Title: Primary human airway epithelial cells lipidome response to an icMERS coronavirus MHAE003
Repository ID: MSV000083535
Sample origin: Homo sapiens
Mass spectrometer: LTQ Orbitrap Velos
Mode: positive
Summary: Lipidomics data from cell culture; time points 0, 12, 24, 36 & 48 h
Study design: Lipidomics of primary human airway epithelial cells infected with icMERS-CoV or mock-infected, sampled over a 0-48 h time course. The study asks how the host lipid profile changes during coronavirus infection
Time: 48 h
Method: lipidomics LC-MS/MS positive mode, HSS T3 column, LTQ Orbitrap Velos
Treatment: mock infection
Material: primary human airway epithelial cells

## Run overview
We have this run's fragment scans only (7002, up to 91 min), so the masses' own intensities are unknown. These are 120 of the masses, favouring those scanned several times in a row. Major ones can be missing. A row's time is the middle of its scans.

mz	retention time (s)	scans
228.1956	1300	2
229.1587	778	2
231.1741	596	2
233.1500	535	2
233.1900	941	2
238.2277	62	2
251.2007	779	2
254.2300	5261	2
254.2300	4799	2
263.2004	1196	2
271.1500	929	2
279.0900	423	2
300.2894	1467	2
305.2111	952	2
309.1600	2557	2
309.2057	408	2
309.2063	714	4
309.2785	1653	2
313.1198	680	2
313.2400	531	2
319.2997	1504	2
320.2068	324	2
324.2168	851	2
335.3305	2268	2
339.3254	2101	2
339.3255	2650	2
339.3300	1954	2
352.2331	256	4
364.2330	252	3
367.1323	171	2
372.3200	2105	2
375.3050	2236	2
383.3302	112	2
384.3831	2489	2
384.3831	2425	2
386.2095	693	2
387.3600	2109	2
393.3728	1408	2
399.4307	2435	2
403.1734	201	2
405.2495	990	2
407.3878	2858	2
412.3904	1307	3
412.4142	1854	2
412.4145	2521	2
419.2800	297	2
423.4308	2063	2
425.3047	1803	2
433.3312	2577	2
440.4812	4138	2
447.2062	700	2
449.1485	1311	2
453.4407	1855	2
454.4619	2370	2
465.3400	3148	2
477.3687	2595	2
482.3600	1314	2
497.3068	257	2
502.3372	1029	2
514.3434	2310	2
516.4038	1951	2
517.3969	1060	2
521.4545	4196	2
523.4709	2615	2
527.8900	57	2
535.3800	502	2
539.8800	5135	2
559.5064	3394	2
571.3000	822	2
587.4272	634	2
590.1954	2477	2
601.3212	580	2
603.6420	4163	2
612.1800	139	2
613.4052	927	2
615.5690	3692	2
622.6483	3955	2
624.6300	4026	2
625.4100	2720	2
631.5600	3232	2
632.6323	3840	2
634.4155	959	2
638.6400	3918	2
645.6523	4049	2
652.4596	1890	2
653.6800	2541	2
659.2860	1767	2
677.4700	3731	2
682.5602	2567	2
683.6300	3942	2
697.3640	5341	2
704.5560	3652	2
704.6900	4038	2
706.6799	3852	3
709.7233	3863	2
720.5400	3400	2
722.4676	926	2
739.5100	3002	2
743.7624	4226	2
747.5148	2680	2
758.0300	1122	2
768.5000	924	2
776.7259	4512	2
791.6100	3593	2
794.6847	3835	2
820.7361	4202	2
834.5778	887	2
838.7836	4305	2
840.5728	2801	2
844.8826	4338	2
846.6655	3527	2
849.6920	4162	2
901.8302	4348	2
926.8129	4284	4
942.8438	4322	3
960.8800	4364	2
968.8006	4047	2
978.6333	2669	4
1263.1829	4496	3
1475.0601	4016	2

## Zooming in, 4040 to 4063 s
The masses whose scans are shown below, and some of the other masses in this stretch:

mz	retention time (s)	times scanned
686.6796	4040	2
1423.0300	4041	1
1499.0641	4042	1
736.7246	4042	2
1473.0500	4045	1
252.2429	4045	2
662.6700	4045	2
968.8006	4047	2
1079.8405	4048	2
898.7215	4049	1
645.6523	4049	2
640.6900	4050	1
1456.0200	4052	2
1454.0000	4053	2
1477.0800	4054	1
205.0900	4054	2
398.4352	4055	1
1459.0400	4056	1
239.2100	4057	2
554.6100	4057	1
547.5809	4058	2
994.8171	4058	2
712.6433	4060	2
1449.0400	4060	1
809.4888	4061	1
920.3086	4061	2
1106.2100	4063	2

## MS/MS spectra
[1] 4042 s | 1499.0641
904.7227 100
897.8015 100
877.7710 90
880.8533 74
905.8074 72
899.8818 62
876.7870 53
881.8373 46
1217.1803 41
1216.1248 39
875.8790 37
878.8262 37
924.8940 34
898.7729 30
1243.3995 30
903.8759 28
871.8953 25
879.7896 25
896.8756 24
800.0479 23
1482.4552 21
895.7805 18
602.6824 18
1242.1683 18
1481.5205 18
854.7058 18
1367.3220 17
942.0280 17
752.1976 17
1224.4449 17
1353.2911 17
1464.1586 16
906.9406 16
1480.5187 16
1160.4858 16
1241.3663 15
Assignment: Tentative composition C83H154NO17P2+. Much of the strong signal is not assigned to this ion.

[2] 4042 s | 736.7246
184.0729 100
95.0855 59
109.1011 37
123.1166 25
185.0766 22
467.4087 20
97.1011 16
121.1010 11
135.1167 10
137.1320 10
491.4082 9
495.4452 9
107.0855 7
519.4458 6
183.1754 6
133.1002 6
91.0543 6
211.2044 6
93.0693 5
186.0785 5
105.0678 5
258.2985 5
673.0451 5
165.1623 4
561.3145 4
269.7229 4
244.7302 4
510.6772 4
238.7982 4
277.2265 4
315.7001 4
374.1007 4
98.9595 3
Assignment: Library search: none. No formula scored well. Fragments with one fitting formula: 137.1320 C10H17+, 135.1167 C10H15+, 123.1166 C9H15+, 121.1010 C9H13+, 109.1011 C8H13+, 107.0855 C8H11+, 97.1011 C7H13+, 95.0855 C7H11+, 93.0693 C7H9+, 91.0543 C7H7+.

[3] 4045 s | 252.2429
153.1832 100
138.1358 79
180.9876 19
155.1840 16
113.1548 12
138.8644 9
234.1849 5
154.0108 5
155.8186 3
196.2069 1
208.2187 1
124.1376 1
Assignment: Composition C15H30N3+; not identified further. A better scan would help confirm this. Much of the strong signal is not assigned to this ion.

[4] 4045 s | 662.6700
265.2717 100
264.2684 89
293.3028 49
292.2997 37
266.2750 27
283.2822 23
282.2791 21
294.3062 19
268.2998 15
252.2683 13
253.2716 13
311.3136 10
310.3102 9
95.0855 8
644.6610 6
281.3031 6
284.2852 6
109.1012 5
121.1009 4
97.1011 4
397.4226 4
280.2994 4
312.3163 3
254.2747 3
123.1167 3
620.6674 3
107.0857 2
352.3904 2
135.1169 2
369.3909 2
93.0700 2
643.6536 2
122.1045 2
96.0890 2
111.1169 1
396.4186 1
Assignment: Tentative composition C44H86NO2+. The selected precursor is its M+2 isotope peak.

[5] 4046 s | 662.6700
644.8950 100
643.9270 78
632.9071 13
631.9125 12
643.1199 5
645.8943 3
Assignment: Tentative composition C44H86NO2+. The selected precursor is its M+2 isotope peak.

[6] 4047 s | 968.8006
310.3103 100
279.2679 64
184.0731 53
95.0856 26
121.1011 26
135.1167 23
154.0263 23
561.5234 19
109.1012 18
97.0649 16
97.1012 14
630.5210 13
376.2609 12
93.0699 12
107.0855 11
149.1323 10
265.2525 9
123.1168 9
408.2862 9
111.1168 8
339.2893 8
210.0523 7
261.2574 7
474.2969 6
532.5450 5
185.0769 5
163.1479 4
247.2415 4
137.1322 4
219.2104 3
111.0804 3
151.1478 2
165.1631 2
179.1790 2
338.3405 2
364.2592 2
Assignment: Likely formula C57H110NO8P ([M+H]+, ion C57H111NO8P+).
Fragment ions:
- 93.0699 C7H9+
- 95.0856 C7H11+
- 97.0649 C6H9O+
- 97.1012 C7H13+
- 107.0855 C8H11+
- 109.1012 C8H13+
- 111.1168 C8H15+
- 121.1011 C9H13+
- 123.1168 C9H15+
- 135.1167 C10H15+
- 149.1323 C11H17+
- 154.0263 C3H9NO4P+
- 163.1479 C12H19+
- 184.0731 C5H15NO4P+
- 210.0523 C6H13NO5P+
- 247.2415 C18H31+
- 261.2574 C19H33+
- 265.2525 C18H33O+
- 279.2679 C19H35O+
- 310.3103 C20H40NO+
- 339.2893 C21H39O3+
- 408.2862 C20H43NO5P+
- 474.2969 C24H45NO6P+
- 561.5234 C37H69O3+
- 630.5210 C36H73NO5P+
Ranked candidates for C57H110NO8P [M+H]+:
- CCCCCCCCC=CCCCCCCCC(=O)OC(COC=CCCCCCCCCCCCCCC)COP(=O)(O)OCCNC(=O)CCCCCCCCCCCCCCCCC 0.10
- none of these 0.90

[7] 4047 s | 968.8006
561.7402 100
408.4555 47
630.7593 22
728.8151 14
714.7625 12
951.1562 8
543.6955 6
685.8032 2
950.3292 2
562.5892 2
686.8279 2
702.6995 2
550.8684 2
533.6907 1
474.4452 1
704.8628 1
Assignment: Tentative composition C57H111NO8P+. A better scan would help confirm this.

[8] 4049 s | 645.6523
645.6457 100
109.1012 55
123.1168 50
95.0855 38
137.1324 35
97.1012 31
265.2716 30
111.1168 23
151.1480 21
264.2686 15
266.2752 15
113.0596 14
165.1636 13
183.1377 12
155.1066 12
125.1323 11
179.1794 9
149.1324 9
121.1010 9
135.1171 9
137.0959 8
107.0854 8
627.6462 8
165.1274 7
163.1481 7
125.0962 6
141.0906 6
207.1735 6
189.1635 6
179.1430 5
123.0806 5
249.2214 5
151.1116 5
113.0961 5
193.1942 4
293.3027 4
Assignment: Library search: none. Ranked ion formulas (unconfirmed): C44H85O2+, score 0.53. Under C44H85O2+: peaks explained: 627.6462 C44H83O+, 249.2214 C17H29O+, 207.1735 C14H23O+, 193.1942 C14H25+, 189.1635 C14H21+, 183.1377 C11H19O2+, 179.1794 C13H23+, 179.1430 C12H19O+, 165.1636 C12H21+, 165.1274 C11H17O+, 163.1481 C12H19+, 155.1066 C9H15O2+, 151.1480 C11H19+, 151.1116 C10H15O+, 149.1324 C11H17+, 141.0906 C8H13O2+, 137.1324 C10H17+, 137.0959 C9H13O+, 135.1171 C10H15+, 125.1323 C9H17+, 125.0962 C8H13O+, 123.1168 C9H15+, 123.0806 C8H11O+, 121.1010 C9H13+, 113.0961 C7H13O+, 113.0596 C6H9O2+, 111.1168 C8H15+, 109.1012 C8H13+, 107.0854 C8H11+, 97.1012 C7H13+, 95.0855 C7H11+.

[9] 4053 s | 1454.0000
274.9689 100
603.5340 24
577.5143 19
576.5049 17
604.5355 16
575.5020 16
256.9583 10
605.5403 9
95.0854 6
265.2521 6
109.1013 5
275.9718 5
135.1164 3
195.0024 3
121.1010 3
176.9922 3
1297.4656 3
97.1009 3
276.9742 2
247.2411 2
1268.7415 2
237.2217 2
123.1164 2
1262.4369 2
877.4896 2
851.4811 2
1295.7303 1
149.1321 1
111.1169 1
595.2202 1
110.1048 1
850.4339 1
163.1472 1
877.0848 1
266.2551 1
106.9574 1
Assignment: Tentative composition C79H146NaO17P2+. The selected precursor is its M+2 isotope peak.

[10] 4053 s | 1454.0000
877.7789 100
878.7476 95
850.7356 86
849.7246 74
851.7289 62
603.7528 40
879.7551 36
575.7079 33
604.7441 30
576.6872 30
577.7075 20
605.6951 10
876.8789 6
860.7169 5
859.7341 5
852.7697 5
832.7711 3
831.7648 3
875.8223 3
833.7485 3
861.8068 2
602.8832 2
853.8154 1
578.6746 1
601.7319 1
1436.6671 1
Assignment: Tentative composition C79H146NaO17P2+. The selected precursor is its M+2 isotope peak.

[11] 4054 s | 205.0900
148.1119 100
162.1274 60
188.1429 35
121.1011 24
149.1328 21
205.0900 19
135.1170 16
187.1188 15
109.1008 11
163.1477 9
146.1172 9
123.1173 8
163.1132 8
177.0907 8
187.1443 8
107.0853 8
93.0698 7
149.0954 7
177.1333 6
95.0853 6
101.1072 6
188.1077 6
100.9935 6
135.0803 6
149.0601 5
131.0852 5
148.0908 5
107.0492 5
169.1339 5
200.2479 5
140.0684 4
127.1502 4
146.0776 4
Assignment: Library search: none. No formula scored well. Fragments with one fitting formula: 131.0852 C10H11+, 123.1173 C9H15+, 109.1008 C8H13+, 95.0853 C7H11+.

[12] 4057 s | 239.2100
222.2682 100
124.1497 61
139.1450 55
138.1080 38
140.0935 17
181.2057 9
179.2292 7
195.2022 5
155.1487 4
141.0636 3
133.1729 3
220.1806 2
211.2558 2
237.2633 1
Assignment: Composition C14H27N2O+; not identified further. A better scan would help confirm this. Much of the strong signal is not assigned to this ion.

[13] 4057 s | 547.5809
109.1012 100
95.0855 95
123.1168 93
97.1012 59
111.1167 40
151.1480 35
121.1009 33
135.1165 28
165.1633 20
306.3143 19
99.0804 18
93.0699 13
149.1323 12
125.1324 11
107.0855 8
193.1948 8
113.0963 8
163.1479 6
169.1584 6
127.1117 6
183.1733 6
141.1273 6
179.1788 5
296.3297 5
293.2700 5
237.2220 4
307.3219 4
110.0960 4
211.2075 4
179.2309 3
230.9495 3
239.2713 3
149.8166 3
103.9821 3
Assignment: Tentative composition C38H75O+.
Fragment ions:
- 93.0699 C7H9+
- 95.0855 C7H11+
- 97.1012 C7H13+
- 99.0804 C6H11O+
- 107.0855 C8H11+
- 109.1012 C8H13+
- 111.1167 C8H15+
- 113.0963 C7H13O+
- 121.1009 C9H13+
- 123.1168 C9H15+
- 125.1324 C9H17+
- 127.1117 C8H15O+
- 135.1165 C10H15+
- 141.1273 C9H17O+
- 149.1323 C11H17+
- 151.1480 C11H19+
- 163.1479 C12H19+
- 165.1633 C12H21+
- 169.1584 C11H21O+
- 179.1788 C13H23+
- 183.1733 C12H23O+
- 193.1948 C14H25+
- 237.2220 C16H29O+

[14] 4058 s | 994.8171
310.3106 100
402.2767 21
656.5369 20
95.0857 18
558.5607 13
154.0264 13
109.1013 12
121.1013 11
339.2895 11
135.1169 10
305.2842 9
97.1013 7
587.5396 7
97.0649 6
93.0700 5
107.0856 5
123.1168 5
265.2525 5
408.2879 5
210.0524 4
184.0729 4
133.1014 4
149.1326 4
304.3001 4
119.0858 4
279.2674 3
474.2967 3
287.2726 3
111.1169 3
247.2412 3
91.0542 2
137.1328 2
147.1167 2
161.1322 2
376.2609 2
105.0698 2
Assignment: Likely formula C59H112NO8P ([M+H]+, ion C59H113NO8P+).
Fragment ions:
- 93.0700 C7H9+
- 95.0857 C7H11+
- 97.0649 C6H9O+
- 97.1013 C7H13+
- 107.0856 C8H11+
- 109.1013 C8H13+
- 121.1013 C9H13+
- 123.1168 C9H15+
- 135.1169 C10H15+
- 154.0264 C3H9NO4P+
- 210.0524 C6H13NO5P+
- 265.2525 C18H33O+
- 305.2842 C21H37O+
- 310.3106 C20H40NO+
- 339.2895 C21H39O3+
- 558.5607 C38H72NO+
- 587.5396 C39H71O3+
- 656.5369 C38H75NO5P+

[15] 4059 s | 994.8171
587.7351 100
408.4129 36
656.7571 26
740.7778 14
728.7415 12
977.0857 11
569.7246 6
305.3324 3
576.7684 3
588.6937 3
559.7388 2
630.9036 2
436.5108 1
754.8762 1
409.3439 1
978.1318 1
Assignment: Tentative composition C59H113NO8P+. A better scan would help confirm this.

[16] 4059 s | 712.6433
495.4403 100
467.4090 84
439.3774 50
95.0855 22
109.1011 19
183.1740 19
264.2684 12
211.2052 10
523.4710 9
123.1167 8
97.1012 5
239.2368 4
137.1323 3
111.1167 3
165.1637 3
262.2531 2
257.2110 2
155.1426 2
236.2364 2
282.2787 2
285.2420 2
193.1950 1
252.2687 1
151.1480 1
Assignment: [M+NH4]+ of TG 40:0, C43H82O6 (rule-based lipid annotation). Only the total of carbons and double bonds is known.
Fragment ions:
- 95.0855 C7H11+
- 97.1012 C7H13+
- 109.1011 C8H13+
- 123.1167 C9H15+
- 183.1740 C12H23O+
- 211.2052 C14H27O+
- 239.2368 C16H31O+
- 264.2684 C18H34N+
- 439.3774 C27H51O4+
- 467.4090 C29H55O4+
- 495.4403 C31H59O4+
- 523.4710 C33H63O4+ loss of C10H23NO2

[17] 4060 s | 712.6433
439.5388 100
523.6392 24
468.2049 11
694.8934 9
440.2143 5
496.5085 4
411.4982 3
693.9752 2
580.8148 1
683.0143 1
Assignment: Tentative composition C43H86NO6+. Much of the strong signal is not assigned to this ion.

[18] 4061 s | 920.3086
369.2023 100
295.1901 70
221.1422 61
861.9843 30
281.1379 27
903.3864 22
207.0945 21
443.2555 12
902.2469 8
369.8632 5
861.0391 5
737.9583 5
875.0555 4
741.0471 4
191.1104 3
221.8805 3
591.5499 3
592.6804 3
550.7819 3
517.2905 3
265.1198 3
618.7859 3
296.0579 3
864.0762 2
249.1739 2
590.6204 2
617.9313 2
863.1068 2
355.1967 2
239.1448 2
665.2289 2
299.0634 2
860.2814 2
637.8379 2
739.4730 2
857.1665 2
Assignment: Reads as siloxane background ion. A better scan would help confirm this.

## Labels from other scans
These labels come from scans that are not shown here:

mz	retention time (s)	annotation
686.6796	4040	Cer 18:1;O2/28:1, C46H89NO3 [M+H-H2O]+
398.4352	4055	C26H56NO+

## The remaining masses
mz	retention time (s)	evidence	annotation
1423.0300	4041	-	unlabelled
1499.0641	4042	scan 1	tentatively C83H154NO17P2+ (the spectrum may be mixed)
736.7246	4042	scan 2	unlabelled
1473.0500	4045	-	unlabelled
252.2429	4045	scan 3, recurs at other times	probably C15H30N3+ (the spectrum may be mixed) (perhaps background, or a peak's tail)
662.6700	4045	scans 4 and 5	perhaps an isotope peak of C44H86NO2+
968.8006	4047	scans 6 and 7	probably C57H110NO8P [M+H]+
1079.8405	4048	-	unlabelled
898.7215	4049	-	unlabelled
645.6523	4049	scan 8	unlabelled
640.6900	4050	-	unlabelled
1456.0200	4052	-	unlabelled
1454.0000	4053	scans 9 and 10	perhaps an isotope peak of C79H146NaO17P2+
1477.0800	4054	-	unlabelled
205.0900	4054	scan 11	unlabelled
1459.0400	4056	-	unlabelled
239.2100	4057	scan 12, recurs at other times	probably C14H27N2O+ (the spectrum may be mixed) (perhaps background, or a peak's tail)
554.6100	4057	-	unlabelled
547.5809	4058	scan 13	tentatively C38H75O+
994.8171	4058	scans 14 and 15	probably C59H112NO8P [M+H]+
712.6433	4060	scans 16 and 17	TG 40:0, C43H82O6 [M+NH4]+
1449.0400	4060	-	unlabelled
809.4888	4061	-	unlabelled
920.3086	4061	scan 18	probably a siloxane background ion
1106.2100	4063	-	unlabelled